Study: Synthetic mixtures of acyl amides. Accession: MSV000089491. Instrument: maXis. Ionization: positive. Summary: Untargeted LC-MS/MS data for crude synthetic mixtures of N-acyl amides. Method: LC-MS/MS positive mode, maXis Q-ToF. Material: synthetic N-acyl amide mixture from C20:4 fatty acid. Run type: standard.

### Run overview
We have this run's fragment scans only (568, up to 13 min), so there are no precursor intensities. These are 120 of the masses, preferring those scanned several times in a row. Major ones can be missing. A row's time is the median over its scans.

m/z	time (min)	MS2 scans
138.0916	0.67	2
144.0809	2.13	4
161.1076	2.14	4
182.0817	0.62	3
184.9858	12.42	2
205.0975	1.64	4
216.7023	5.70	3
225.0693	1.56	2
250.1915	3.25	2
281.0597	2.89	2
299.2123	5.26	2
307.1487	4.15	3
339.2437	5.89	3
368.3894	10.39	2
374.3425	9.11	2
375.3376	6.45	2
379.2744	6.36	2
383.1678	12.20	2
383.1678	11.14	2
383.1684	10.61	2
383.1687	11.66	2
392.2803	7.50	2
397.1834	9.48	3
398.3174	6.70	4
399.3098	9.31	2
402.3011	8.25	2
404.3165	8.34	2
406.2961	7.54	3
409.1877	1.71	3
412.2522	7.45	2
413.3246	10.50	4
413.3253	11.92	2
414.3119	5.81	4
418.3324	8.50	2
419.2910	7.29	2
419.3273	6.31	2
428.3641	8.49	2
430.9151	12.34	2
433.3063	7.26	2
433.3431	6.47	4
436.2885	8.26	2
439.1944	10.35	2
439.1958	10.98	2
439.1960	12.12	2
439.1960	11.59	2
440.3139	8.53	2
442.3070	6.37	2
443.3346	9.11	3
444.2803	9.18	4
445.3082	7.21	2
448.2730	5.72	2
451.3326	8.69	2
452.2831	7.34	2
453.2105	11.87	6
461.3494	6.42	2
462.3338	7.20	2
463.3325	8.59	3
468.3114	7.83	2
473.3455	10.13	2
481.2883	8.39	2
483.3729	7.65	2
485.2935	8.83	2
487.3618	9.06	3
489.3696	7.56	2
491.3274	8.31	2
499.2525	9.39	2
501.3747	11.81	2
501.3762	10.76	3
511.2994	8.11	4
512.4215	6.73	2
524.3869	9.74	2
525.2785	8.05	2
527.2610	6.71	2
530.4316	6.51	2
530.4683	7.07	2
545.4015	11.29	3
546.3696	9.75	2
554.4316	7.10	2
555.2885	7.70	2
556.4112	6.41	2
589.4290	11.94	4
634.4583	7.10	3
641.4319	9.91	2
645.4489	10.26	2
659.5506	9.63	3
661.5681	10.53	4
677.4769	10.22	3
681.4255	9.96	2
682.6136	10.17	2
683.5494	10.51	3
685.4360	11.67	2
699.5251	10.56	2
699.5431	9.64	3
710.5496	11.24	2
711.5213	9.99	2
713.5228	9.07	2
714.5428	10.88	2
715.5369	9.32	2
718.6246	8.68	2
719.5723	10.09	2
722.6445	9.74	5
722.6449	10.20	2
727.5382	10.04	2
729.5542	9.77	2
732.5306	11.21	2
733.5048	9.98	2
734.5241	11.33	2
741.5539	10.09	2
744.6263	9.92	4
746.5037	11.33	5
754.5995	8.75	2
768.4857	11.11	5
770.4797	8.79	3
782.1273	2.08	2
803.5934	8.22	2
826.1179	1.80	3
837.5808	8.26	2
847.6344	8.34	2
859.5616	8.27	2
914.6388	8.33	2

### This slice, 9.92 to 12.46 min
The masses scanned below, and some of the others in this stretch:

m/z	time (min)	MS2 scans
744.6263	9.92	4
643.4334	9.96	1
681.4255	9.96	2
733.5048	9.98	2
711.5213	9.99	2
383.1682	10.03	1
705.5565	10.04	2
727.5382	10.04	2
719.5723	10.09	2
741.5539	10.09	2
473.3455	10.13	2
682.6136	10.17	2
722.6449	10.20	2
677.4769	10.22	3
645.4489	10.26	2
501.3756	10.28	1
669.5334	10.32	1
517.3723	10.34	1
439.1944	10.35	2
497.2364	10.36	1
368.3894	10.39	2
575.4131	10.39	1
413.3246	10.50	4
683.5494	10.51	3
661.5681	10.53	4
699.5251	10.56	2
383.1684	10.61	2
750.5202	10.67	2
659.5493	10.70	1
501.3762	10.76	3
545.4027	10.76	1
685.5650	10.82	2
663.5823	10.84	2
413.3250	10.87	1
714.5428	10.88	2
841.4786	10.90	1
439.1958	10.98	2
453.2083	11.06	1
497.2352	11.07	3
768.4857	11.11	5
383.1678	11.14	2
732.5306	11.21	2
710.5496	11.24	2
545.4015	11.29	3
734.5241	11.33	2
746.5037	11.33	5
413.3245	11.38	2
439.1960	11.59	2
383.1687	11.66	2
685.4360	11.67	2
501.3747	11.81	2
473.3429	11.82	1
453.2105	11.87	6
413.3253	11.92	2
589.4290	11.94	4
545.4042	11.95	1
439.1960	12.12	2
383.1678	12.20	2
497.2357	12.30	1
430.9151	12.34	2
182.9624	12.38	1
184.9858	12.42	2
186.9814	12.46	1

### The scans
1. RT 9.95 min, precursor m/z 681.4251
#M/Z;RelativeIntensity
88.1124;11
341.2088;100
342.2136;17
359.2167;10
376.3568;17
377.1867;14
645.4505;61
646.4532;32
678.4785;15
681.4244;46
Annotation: Low-mass fragments fit 88.1124 C5H14N+. Formula: undetermined. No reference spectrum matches.

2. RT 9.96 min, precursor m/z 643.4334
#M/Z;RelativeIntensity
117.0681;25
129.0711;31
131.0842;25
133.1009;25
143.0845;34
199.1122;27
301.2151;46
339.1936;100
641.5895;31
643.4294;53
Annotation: Low-mass fragments fit 133.1009 C10H13+. Formula: undetermined. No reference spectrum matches.

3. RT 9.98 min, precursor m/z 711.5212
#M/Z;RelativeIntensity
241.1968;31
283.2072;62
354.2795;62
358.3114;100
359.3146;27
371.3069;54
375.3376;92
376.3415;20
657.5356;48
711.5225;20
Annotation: Formula: undetermined. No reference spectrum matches.

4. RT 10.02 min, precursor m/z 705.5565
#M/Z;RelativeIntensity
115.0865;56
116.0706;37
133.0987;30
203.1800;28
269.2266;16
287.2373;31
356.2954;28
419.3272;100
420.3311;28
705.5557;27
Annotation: Low-mass fragments fit 116.0706 C5H10NO2+, 115.0865 C5H11N2O+. Formula: undetermined. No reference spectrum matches.

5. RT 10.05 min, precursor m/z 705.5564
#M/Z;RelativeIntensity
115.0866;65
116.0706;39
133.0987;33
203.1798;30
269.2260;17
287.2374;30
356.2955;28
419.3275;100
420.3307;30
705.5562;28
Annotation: Low-mass fragments fit 116.0706 C5H10NO2+, 115.0866 C5H11N2O+. Formula: undetermined. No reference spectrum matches.

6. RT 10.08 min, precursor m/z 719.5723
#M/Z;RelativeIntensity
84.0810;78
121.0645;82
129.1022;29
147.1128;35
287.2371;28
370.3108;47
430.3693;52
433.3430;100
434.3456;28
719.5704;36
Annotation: Low-mass fragments fit 147.1128 C6H15N2O2+, 129.1022 C6H13N2O+, 84.0810 C5H10N+. Commonly read as 84.0810 (lysine or pipecolate immonium), though other structures fit. Formula: undetermined. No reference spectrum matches.

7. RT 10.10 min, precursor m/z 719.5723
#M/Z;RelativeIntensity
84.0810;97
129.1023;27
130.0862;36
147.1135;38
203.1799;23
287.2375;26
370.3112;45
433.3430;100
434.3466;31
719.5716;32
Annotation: Ranked ion formulas (unconfirmed): C39H80N2O7P+ 0.79. Top candidate: [M+H]+ of C39H79N2O7P. Under C39H80N2O7P+: assigned ions: 433.3430 C24H50O4P+, 370.3112 C25H40NO+, 287.2375 C20H31O+, 203.1799 C15H23+, 147.1135 C6H15N2O2+, 130.0862 C6H12NO2+, 129.1023 C6H13N2O+, 84.0810 C5H10N+. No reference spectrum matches.

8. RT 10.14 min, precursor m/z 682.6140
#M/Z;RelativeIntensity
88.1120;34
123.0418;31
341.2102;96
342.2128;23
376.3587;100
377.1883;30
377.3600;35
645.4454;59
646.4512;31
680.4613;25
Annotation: Low-mass fragments fit 88.1120 C5H14N+. Formula: undetermined. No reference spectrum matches.

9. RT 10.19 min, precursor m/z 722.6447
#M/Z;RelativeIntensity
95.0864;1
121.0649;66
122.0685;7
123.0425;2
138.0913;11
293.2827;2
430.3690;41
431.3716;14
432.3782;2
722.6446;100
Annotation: Low-mass fragments fit 138.0913 C8H12NO+, 121.0649 C8H9O+. Formula: undetermined. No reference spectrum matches.

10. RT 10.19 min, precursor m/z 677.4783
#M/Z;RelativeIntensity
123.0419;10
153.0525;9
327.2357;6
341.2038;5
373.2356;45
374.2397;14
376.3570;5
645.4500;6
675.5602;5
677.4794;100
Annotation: Precursor loses CH4O to 645.4500. Formula: undetermined. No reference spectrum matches.

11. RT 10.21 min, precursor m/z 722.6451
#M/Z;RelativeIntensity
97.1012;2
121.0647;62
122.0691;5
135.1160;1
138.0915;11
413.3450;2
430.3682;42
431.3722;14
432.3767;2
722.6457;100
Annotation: Low-mass fragments fit 138.0915 C8H12NO+, 121.0647 C8H9O+. Formula: undetermined. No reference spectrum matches.

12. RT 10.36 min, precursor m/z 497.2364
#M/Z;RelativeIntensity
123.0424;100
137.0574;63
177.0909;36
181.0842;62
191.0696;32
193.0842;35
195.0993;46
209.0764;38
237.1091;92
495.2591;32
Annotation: Best ion formula, uncertain: C23H38NaO10+. A better scan would help confirm this. Confidence 0.69.
Annotated peaks: m/z 123.0424 C5H8NaO2+; m/z 137.0574 C6H10NaO2+; m/z 177.0909 C11H13O2+; m/z 181.0842 C8H14NaO3+; m/z 191.0696 C11H11O3+; m/z 193.0842 C9H14NaO3+; m/z 195.0993 C9H16NaO3+; m/z 237.1091 C11H18NaO4+

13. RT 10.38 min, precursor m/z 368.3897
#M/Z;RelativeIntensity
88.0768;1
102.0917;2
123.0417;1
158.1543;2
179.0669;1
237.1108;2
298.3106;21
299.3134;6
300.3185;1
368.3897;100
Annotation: [M+H]+ of C24H49NO; a weak lead is amylamine-C19:0, CCCCCCCCCCCCCCCCCCC(=O)NCCCCC or something close to it. A better scan would help confirm this. Confidence 0.59.
Chance of each structure for C24H49NO [M+H]+: amylamine-C19:0, CCCCCCCCCCCCCCCCCCC(=O)NCCCCC 0.13; something else 0.87
Annotated peaks: m/z 88.0768 C4H10NO+; m/z 102.0917 C5H12NO+; m/z 158.1543 C9H20NO+; m/z 298.3106 C19H40NO+ (C5H10 lost); m/z 368.3897 C24H50NO+ precursor

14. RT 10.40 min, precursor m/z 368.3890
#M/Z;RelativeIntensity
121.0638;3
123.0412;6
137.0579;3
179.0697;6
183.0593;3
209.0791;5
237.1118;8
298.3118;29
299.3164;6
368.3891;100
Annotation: [M+H]+ of C24H49NO; a weak lead is amylamine-C19:0, CCCCCCCCCCCCCCCCCCC(=O)NCCCCC or something close to it.

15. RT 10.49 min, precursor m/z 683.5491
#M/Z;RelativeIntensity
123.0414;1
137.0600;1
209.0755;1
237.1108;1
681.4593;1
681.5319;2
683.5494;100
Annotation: Composition C44H72N2NaO2+; not identified further. Another ion of the same compound would help confirm this.

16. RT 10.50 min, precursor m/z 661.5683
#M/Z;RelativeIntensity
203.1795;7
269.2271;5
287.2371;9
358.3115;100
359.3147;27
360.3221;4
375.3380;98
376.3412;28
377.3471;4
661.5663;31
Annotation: [M+H]+ of C44H72N2O2; a weak lead is CCCCCC=CCC=CCC=CCC=CCCCC(=O)NCCCCNC(=O)CCCC=CCC=CCC=CCC=CCCCCC or something close to it. Confidence 0.51.
Annotated peaks: m/z 203.1795 C15H23+; m/z 269.2271 C20H29+; m/z 287.2371 C20H31O+; m/z 358.3115 C24H40NO+; m/z 375.3380 C24H43N2O+; m/z 661.5663 C44H73N2O2+ precursor

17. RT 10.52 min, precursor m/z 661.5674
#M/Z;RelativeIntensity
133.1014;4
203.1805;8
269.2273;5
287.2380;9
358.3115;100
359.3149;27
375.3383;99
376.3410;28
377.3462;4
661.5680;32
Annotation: [M+H]+ of C44H72N2O2; a weak lead is CCCCCC=CCC=CCC=CCC=CCCCC(=O)NCCCCNC(=O)CCCC=CCC=CCC=CCC=CCCCCC or something close to it. Confidence 0.51.
Annotated peaks: m/z 133.1014 C10H13+; m/z 203.1805 C15H23+; m/z 269.2273 C20H29+; m/z 287.2380 C20H31O+; m/z 358.3115 C24H40NO+; m/z 375.3383 C24H43N2O+; m/z 661.5680 C44H73N2O2+ precursor

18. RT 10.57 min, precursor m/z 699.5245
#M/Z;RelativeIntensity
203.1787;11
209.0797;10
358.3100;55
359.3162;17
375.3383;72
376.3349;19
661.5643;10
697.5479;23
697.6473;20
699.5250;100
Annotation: Elutes with scan 16, and the two masses fit one molecule, C44H72N2O2, as [M+H]+ there and [M+K]+ here. That would make the ion C44H72KN2O2+.
Annotated peaks: m/z 203.1787 C15H23+; m/z 358.3100 C24H40NO+; m/z 376.3349 C23H47KN+; m/z 699.5250 C44H72KN2O2+ precursor

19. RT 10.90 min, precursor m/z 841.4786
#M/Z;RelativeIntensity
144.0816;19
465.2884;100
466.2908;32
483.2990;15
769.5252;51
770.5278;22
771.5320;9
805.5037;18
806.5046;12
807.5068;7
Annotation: Precursor loses HCl to 805.5037. Formula: undetermined. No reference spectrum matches.

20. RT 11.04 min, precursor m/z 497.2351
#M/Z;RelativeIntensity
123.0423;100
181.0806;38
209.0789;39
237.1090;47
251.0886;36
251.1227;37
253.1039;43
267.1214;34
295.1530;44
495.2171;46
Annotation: Ion C23H38NaO10+, likely [M+Na]+ of C23H38O10; structure open. A better scan would help confirm this. Confidence 0.78.
Annotated peaks: m/z 123.0423 C5H8NaO2+; m/z 209.0789 C9H14NaO4+; m/z 251.0886 C11H16NaO5+; m/z 267.1214 C12H20NaO5+; m/z 295.1530 C14H24NaO5+

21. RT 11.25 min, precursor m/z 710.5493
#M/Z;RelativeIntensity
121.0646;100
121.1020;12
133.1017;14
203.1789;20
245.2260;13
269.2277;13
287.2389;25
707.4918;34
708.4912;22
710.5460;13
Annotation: Low-mass fragments fit 133.1017 C10H13+, 121.0646 C8H9O+. Formula: undetermined. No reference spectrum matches.

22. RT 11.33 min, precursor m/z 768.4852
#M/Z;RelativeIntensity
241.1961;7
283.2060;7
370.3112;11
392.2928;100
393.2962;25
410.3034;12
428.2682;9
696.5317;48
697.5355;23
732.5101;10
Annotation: Precursor loses HCl to 732.5101. Formula: undetermined. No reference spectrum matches.

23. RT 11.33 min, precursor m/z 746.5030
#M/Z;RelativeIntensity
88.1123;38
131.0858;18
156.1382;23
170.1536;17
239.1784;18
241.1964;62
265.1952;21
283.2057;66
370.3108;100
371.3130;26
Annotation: Low-mass fragments fit 156.1382 C9H18NO+, 131.0858 C10H11+, 88.1123 C5H14N+. Formula: undetermined. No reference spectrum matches.

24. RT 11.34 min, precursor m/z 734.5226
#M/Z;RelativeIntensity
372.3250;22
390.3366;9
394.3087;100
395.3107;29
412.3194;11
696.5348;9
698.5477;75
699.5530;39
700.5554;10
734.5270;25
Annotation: Precursor loses HCl to 698.5477. Formula: undetermined. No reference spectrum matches.

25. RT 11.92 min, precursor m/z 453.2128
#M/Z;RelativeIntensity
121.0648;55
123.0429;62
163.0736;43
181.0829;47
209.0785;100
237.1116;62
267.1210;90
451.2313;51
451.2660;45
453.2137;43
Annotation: Ion C21H34NaO9+, likely [M+Na]+ of C21H34O9; structure open. Confidence 0.74.
Annotated peaks: m/z 121.0648 C8H9O+; m/z 163.0736 C8H12NaO2+; m/z 181.0829 C8H14NaO3+; m/z 209.0785 C9H14NaO4+; m/z 237.1116 C13H17O4+; m/z 267.1210 C12H20NaO5+; m/z 453.2137 C21H34NaO9+ precursor

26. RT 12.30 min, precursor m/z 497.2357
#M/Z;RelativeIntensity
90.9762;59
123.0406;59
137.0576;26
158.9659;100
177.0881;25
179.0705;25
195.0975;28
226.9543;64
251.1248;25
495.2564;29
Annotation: Best ion formula, uncertain: C23H38NaO10+. A better scan would help confirm this.

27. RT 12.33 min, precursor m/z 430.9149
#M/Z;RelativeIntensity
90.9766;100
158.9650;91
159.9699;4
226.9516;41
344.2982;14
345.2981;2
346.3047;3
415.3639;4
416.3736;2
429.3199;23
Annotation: Reads as salt cluster ion. Confidence 0.84.

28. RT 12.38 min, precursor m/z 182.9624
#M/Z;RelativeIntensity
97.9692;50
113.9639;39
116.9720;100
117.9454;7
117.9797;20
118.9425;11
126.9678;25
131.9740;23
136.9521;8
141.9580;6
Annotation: Reads as inorganic or metal-containing ion. Confidence 0.80.

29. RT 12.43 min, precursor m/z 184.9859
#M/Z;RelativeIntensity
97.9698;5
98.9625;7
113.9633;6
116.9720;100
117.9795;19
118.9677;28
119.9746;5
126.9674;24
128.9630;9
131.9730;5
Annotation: Reads as inorganic or metal-containing ion. Confidence 0.80.

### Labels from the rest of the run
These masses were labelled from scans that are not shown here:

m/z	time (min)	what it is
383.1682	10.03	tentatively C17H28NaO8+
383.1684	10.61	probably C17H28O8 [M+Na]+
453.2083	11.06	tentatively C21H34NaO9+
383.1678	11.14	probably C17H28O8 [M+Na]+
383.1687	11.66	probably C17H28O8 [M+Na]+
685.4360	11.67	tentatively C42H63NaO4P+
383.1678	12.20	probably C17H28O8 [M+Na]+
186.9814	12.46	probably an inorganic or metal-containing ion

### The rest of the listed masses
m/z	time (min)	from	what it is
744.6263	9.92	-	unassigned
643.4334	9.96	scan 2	unassigned
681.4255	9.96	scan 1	unassigned
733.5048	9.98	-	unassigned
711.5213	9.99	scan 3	unassigned
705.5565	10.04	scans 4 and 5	unassigned
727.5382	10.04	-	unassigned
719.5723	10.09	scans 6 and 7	unassigned
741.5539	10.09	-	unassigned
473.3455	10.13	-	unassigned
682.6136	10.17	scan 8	unassigned
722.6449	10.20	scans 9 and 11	unassigned
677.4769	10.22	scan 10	unassigned
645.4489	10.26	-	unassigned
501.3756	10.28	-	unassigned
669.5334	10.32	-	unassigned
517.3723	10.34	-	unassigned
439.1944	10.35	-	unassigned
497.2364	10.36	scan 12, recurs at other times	tentatively C23H38NaO10+ (perhaps background, or a peak's tail)
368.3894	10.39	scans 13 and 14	tentatively amylamine-C19:0 or an isomer, C24H49NO [M+H]+
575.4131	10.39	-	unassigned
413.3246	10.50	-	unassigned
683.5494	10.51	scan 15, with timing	probably [M+Na]+ of the molecule that gives 661.5681 (C44H72N2O2)
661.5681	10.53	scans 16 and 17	tentatively CCCCCC=CCC=CCC=CCC=CCCCC(=O)NCCCCNC(=O)CCCC=CCC=CCC=CCC=CCCCCC or an isomer, C44H72N2O2 [M+H]+
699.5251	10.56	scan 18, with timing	probably [M+K]+ of the molecule that gives 661.5681 (C44H72N2O2)
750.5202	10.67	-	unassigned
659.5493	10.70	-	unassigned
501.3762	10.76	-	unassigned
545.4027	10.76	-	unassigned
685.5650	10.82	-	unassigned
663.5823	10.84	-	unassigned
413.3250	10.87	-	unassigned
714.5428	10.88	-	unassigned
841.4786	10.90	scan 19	unassigned
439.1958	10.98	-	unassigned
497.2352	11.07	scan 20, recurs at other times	probably C23H38O10 [M+Na]+ (perhaps background, or a peak's tail)
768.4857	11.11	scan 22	unassigned
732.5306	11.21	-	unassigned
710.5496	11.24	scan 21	unassigned
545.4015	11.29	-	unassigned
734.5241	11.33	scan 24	unassigned
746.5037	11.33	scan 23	unassigned
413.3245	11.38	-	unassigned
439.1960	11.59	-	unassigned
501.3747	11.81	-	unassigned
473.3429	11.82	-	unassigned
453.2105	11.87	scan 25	probably C21H34O9 [M+Na]+
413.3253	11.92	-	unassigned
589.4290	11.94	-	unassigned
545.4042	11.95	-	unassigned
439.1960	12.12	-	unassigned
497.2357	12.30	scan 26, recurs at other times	tentatively C23H38NaO10+ (perhaps background, or a peak's tail)
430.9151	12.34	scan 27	probably a salt cluster ion
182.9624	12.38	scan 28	probably an inorganic or metal-containing ion
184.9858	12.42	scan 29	probably an inorganic or metal-containing ion

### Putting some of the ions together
- At 10.53 min, 3 masses probably come from one molecule, tentatively CCCCCC=CCC=CCC=CCC=CCCCC(=O)NCCCCNC(=O)CCCC=CCC=CCC=CCC=CCCCCC or an isomer (C44H72N2O2): 661.5681 [M+H]+, 683.5494 [M+Na]+ and 699.5251 [M+K]+.